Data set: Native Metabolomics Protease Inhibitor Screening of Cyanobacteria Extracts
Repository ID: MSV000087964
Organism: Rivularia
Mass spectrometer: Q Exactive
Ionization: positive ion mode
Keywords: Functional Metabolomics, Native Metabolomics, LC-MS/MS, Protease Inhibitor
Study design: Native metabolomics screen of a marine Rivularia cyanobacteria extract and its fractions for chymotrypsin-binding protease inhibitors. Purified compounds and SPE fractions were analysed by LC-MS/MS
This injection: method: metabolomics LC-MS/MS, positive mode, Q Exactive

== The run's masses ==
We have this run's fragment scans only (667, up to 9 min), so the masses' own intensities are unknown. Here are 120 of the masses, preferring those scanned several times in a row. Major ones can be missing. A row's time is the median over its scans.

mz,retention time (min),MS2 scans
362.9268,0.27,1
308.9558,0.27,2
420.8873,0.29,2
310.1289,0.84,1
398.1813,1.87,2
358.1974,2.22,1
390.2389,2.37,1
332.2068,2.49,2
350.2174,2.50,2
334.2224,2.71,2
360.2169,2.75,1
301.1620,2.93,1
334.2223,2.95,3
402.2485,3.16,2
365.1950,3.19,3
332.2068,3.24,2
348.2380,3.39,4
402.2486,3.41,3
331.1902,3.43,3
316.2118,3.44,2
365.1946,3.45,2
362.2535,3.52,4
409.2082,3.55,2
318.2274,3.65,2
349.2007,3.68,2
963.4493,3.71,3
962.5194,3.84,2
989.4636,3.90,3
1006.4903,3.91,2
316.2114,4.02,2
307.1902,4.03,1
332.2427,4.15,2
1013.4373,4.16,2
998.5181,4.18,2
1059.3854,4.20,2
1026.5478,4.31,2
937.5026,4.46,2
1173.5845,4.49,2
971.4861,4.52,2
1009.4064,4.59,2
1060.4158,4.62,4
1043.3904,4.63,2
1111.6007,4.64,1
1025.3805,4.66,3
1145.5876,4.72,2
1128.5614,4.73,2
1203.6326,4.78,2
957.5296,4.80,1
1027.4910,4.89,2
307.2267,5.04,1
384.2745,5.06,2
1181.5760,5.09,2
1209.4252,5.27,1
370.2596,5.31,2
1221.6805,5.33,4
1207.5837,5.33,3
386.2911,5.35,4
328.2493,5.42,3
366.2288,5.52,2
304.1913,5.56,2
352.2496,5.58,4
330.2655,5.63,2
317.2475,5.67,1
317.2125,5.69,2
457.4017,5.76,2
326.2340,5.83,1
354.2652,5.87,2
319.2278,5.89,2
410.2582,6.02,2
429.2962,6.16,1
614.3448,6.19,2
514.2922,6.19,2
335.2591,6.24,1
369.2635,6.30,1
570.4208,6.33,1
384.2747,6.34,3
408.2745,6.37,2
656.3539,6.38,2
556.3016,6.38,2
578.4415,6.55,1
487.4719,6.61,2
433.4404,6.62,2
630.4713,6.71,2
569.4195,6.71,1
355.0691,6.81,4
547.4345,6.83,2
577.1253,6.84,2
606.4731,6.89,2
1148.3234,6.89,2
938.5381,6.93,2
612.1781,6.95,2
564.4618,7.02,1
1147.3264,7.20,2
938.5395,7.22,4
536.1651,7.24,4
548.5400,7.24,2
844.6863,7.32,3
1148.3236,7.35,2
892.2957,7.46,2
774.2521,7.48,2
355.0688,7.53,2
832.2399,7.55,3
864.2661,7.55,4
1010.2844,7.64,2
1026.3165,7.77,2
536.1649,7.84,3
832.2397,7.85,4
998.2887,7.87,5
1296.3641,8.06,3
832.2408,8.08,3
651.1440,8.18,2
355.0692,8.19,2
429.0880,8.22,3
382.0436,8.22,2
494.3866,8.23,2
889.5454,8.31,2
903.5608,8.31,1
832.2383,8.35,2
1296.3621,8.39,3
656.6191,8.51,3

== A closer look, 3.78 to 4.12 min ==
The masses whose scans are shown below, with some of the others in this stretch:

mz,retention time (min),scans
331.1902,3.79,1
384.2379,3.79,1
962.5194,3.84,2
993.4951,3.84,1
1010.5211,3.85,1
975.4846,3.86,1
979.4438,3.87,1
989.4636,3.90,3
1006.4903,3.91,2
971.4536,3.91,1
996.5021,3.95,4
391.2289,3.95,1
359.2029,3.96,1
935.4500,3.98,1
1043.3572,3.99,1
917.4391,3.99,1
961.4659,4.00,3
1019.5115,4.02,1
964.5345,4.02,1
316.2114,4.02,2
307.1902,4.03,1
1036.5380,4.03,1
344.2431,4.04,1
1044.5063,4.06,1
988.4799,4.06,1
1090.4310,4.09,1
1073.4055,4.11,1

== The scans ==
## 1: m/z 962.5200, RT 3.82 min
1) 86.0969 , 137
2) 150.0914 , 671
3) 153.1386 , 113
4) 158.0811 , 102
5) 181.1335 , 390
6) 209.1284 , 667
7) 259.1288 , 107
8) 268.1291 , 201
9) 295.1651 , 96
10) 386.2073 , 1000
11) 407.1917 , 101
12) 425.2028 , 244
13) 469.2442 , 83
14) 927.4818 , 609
Mass differences fit H2O + NH3 to 927.4818. Fragments with one fitting formula: 158.0811 C7H12NO3+, 153.1386 C9H17N2+, 150.0914 C9H12NO+, 86.0969 C5H12N+.

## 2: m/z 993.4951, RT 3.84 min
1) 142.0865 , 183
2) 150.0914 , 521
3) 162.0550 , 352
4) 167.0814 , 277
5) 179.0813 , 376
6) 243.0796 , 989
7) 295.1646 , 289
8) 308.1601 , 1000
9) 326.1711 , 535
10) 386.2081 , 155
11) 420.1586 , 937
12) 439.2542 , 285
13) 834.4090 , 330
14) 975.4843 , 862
Mass differences fit H2O to 975.4843. Fragments with one fitting formula: 150.0914 C9H12NO+, 142.0865 C7H12NO2+.

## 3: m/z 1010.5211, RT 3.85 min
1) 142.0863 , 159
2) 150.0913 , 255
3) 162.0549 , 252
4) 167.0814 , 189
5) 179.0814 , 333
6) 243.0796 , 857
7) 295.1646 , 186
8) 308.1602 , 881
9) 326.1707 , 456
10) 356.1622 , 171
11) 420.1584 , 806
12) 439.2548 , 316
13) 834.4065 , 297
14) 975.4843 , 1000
Mass differences fit H2O + NH3 to 975.4843. Fragments with one fitting formula: 150.0913 C9H12NO+, 142.0863 C7H12NO2+.

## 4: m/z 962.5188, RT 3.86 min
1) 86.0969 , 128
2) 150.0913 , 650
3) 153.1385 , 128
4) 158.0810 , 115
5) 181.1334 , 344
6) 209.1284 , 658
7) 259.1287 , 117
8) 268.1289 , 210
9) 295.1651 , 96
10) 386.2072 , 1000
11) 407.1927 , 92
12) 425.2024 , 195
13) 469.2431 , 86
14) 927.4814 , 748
Mass differences fit H2O + NH3 to 927.4814. Fragments with one fitting formula: 153.1385 C9H17N2+, 150.0913 C9H12NO+, 86.0969 C5H12N+.

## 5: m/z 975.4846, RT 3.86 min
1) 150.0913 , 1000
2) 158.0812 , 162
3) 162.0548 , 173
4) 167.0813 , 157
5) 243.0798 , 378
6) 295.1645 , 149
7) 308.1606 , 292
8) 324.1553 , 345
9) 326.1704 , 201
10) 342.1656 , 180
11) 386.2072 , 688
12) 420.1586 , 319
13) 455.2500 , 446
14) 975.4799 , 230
Fragments with one fitting formula: 158.0812 C7H12NO3+, 150.0913 C9H12NO+.

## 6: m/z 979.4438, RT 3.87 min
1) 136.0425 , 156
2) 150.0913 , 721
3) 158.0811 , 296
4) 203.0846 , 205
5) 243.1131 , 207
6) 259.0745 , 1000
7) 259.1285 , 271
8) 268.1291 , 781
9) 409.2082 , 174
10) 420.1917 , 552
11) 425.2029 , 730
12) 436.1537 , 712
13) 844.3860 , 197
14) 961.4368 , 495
Mass differences fit H2O to 961.4368. Fragments with one fitting formula: 158.0811 C7H12NO3+, 150.0913 C9H12NO+.

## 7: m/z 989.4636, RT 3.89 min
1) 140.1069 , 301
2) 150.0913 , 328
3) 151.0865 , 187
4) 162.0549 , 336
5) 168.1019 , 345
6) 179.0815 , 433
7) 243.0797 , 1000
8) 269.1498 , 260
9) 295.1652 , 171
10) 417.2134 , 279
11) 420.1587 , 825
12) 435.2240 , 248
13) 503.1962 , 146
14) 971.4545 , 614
Mass differences fit H2O to 971.4545. Fragments with one fitting formula: 151.0865 C8H11N2O+, 150.0913 C9H12NO+, 140.1069 C8H14NO+.

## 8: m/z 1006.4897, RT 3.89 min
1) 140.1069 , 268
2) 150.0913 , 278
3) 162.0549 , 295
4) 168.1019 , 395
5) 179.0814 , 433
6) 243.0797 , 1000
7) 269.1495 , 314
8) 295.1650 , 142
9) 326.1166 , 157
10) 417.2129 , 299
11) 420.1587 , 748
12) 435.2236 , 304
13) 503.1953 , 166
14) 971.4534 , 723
Mass differences fit H2O + NH3 to 971.4534. Fragments with one fitting formula: 150.0913 C9H12NO+, 140.1069 C8H14NO+.

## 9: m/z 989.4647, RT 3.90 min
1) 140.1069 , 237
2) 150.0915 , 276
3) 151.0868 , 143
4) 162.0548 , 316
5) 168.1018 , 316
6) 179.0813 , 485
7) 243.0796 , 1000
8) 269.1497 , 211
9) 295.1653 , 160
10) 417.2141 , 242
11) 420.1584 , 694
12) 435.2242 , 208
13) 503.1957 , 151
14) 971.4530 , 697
Mass differences fit H2O to 971.4530. Fragments with one fitting formula: 151.0868 C8H11N2O+, 150.0915 C9H12NO+, 140.1069 C8H14NO+.

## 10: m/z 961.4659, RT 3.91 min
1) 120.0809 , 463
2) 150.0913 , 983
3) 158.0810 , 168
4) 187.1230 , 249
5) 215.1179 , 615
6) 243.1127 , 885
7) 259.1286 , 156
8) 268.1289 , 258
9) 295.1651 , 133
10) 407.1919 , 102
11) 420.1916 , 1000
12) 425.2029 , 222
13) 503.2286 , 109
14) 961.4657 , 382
Best ion formula, uncertain: C48H65N8O13+. Confidence 0.50.
Peak assignments:
- 961.4657: precursor
- 295.1651: C15H23N2O4+
- 268.1289: C12H18N3O4+
- 259.1286: C11H19N2O5+
- 243.1127: C14H15N2O2+
- 215.1179: C13H15N2O+
- 187.1230: C12H15N2+
- 158.0810: C7H12NO3+
- 150.0913: C9H12NO+
- 120.0809: C8H10N+

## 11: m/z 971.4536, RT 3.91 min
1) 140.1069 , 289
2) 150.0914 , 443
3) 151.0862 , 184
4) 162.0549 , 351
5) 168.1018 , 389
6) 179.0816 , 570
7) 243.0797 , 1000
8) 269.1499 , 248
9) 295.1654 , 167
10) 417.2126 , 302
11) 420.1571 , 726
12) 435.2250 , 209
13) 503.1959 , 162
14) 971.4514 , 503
Fragments with one fitting formula: 150.0914 C9H12NO+, 140.1069 C8H14NO+.

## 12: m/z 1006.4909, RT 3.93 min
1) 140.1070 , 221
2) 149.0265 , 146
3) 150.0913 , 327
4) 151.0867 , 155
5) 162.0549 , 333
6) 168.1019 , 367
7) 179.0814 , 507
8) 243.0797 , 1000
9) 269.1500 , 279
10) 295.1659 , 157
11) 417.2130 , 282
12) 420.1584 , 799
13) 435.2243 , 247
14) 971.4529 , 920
Mass differences fit H2O + NH3 to 971.4529. Fragments with one fitting formula: 151.0867 C8H11N2O+, 150.0913 C9H12NO+, 140.1070 C8H14NO+.

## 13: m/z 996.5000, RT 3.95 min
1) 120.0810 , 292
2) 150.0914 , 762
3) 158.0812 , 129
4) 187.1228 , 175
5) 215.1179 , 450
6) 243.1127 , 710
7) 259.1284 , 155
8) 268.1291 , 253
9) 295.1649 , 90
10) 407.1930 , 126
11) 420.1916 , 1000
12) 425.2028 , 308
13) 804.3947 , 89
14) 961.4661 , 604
Mass differences fit H2O + NH3 to 961.4661. Fragments with one fitting formula: 158.0812 C7H12NO3+, 150.0914 C9H12NO+, 120.0810 C8H10N+.

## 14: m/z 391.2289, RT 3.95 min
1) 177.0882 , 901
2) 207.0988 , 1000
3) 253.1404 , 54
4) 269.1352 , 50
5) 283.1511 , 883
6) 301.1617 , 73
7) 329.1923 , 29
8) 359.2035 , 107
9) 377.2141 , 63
Putatively Hexa(methoxymethyl)melamine (C15H30N6O6, [M+H]+): COCN(COC)c1nc(N(COC)COC)nc(N(COC)COC)n1.
Peak assignments:
- 377.2141: C14H29N6O6+ (loss of CH2)
- 359.2035: C14H27N6O5+ (loss of CH4O)
- 329.1923: C13H25N6O4+ (loss of C2H6O2)
- 301.1617: C11H21N6O4+ (loss of C4H10O2)
- 253.1404: C9H21N2O6+
- 207.0988: C8H11N6O+
- 177.0882: C7H9N6+

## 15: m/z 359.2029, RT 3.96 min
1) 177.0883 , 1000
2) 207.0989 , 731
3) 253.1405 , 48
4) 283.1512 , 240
The ion is C14H27N6O5+. Confidence 0.97. Class: Organonitrogen compounds.
Peak assignments:
- 283.1512: C11H19N6O3+ (loss of C3H8O2)
- 253.1405: C10H17N6O2+
- 177.0883: C7H9N6+

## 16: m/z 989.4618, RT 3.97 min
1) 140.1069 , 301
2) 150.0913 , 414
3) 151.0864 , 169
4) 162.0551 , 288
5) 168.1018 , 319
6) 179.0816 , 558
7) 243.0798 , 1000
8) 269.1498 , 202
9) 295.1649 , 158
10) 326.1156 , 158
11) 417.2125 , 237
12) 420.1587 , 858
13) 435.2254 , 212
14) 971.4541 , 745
Mass differences fit H2O to 971.4541. Fragments with one fitting formula: 150.0913 C9H12NO+, 140.1069 C8H14NO+.

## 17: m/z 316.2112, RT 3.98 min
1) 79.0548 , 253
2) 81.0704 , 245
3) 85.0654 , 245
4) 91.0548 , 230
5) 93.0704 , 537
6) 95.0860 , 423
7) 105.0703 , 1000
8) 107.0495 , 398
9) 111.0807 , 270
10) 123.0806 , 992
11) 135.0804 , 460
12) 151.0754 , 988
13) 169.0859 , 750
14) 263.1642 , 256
Likely formula C16H26O5 ([M+NH4]+, ion C16H30NO5+). Confidence 0.95.
Peak assignments:
- 263.1642: C16H23O3+ (loss of 2 H2O + NH3)
- 169.0859: C9H13O3+
- 151.0754: C9H11O2+
- 135.0804: C9H11O+
- 123.0806: C8H11O+
- 111.0807: C7H11O+
- 107.0495: C7H7O+
- 105.0703: C8H9+
- 95.0860: C7H11+
- 93.0704: C7H9+
- 91.0548: C7H7+
- 85.0654: C5H9O+
- 81.0704: C6H9+
- 79.0548: C6H7+

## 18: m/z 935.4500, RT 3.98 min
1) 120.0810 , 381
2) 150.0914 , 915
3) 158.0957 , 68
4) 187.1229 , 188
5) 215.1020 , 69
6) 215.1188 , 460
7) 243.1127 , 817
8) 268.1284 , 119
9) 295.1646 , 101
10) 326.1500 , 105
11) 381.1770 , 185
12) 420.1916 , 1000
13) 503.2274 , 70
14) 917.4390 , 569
Mass differences fit H2O to 917.4390. Fragments with one fitting formula: 150.0914 C9H12NO+, 120.0810 C8H10N+.

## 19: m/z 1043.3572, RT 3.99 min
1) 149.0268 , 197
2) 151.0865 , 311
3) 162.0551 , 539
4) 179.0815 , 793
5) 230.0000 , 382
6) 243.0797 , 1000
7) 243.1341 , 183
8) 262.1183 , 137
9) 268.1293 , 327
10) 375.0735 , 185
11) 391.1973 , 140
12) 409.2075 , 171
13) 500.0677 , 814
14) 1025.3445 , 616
Mass differences fit H2O to 1025.3445. Fragments with one fitting formula: 151.0865 C8H11N2O+.

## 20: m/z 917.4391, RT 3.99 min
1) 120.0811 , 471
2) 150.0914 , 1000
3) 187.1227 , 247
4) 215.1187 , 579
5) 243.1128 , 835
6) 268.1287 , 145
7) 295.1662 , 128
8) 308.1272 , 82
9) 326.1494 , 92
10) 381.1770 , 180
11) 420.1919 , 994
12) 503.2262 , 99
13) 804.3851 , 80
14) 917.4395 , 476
Fragments with one fitting formula: 150.0914 C9H12NO+, 120.0811 C8H10N+.

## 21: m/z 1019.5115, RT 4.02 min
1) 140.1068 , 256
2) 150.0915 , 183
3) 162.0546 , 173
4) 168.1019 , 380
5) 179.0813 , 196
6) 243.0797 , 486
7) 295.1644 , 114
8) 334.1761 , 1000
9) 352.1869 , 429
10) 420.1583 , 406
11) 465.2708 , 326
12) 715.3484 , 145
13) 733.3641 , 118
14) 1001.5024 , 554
Mass differences fit H2O to 1001.5024. Fragments with one fitting formula: 150.0915 C9H12NO+.

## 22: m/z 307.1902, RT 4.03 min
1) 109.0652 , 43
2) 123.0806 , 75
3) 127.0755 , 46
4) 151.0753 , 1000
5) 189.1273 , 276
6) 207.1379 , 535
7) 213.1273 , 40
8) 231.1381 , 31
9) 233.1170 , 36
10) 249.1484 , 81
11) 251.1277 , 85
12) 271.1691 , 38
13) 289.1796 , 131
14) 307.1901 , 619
The ion is C18H27O4+. Confidence 0.97.
Peak assignments:
- 307.1901: precursor
- 289.1796: C18H25O3+ (loss of H2O)
- 251.1277: C14H19O4+ (loss of C4H8)
- 249.1484: C15H21O3+ (loss of C3H6O)
- 207.1379: C13H19O2+
- 189.1273: C13H17O+
- 151.0753: C9H11O2+
- 127.0755: C7H11O2+
- 123.0806: C8H11O+
- 109.0652: C7H9O+

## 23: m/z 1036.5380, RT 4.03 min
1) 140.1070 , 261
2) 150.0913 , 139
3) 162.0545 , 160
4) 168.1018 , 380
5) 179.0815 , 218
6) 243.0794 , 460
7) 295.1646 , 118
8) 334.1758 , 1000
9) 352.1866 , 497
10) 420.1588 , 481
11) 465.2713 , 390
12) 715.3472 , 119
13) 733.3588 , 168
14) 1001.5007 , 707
Mass differences fit H2O + NH3 to 1001.5007. Fragments with one fitting formula: 150.0913 C9H12NO+, 140.1070 C8H14NO+.

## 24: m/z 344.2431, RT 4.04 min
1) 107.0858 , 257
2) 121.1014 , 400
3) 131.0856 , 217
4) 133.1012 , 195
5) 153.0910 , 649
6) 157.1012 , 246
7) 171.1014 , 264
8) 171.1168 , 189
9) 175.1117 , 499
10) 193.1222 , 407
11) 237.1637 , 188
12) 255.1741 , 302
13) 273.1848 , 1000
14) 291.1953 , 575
Likely formula C18H30O5 ([M+NH4]+, ion C18H34NO5+). Confidence 0.92.
Peak assignments:
- 291.1953: C18H27O3+ (loss of 2 H2O + NH3)
- 273.1848: C18H25O2+
- 255.1741: C18H23O+
- 175.1117: C12H15O+
- 171.1168: C13H15+
- 171.1014: C9H15O3+
- 157.1012: C12H13+
- 153.0910: C9H13O2+
- 133.1012: C10H13+
- 131.0856: C10H11+
- 121.1014: C9H13+
- 107.0858: C8H11+

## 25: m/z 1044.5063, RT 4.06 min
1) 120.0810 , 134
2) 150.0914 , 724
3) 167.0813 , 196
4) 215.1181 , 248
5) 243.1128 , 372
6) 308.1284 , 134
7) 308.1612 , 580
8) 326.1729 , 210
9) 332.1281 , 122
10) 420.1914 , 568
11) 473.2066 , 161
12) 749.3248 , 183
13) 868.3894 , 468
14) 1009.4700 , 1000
Mass differences fit H2O + NH3 to 1009.4700. Fragments with one fitting formula: 150.0914 C9H12NO+, 120.0810 C8H10N+.

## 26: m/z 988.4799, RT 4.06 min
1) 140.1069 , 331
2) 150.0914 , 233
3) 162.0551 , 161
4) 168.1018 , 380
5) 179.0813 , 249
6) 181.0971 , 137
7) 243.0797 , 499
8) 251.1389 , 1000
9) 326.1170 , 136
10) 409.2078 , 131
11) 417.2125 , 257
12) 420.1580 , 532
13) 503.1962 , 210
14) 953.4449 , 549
Mass differences fit H2O + NH3 to 953.4449. Fragments with one fitting formula: 150.0914 C9H12NO+, 140.1069 C8H14NO+.

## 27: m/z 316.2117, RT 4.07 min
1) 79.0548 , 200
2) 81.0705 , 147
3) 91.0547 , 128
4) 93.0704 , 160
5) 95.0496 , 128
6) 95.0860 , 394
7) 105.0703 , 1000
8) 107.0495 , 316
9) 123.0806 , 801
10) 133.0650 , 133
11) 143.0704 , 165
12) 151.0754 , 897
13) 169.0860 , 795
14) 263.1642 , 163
Likely formula C16H26O5 ([M+NH4]+, ion C16H30NO5+). Confidence 0.97.
Peak assignments:
- 263.1642: C16H23O3+ (loss of 2 H2O + NH3)
- 169.0860: C9H13O3+
- 151.0754: C9H11O2+
- 143.0704: C7H11O3+
- 133.0650: C9H9O+
- 123.0806: C8H11O+
- 107.0495: C7H7O+
- 105.0703: C8H9+
- 95.0860: C7H11+
- 95.0496: C6H7O+
- 93.0704: C7H9+
- 91.0547: C7H7+
- 81.0705: C6H9+
- 79.0548: C6H7+

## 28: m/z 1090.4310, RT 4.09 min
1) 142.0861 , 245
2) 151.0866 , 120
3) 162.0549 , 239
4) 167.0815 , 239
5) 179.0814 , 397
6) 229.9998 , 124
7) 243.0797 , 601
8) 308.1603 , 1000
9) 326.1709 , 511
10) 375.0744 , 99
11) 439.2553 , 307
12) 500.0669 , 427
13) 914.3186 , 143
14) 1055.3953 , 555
Mass differences fit H2O + NH3 to 1055.3953. Fragments with one fitting formula: 167.0815 C8H11N2O2+, 151.0866 C8H11N2O+, 142.0861 C7H12NO2+.

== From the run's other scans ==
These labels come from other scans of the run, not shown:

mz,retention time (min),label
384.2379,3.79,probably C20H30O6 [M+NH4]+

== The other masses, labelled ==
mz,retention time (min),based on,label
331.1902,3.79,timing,probably [M+H-2H2O]+ of the molecule that gives 384.2379 (C20H30O6)
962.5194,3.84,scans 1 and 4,unknown
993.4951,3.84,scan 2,unknown
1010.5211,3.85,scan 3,unknown
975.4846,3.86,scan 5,unknown
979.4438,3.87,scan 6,unknown
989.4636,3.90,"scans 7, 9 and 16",unknown
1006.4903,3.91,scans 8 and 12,unknown
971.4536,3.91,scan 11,unknown
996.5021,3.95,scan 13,unknown
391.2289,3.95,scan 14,"putatively Hexa(methoxymethyl)melamine, C15H30N6O6 [M+H]+, usually a lab contaminant"
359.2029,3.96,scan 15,C14H27N6O5+
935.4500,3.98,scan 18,unknown
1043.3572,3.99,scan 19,unknown
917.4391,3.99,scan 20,unknown
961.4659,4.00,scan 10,tentatively C48H65N8O13+
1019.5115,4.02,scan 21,unknown
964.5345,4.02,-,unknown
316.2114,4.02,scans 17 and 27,probably C16H26O5 [M+NH4]+
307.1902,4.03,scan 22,C18H27O4+
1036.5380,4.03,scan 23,unknown
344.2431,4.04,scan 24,probably C18H30O5 [M+NH4]+
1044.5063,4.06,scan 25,unknown
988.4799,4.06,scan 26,unknown
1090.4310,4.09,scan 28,unknown
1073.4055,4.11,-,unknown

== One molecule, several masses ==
- At 3.79 min, 2 masses probably come from one molecule, C20H30O6: 384.2379 [M+NH4]+ and 331.1902 [M+H-2H2O]+.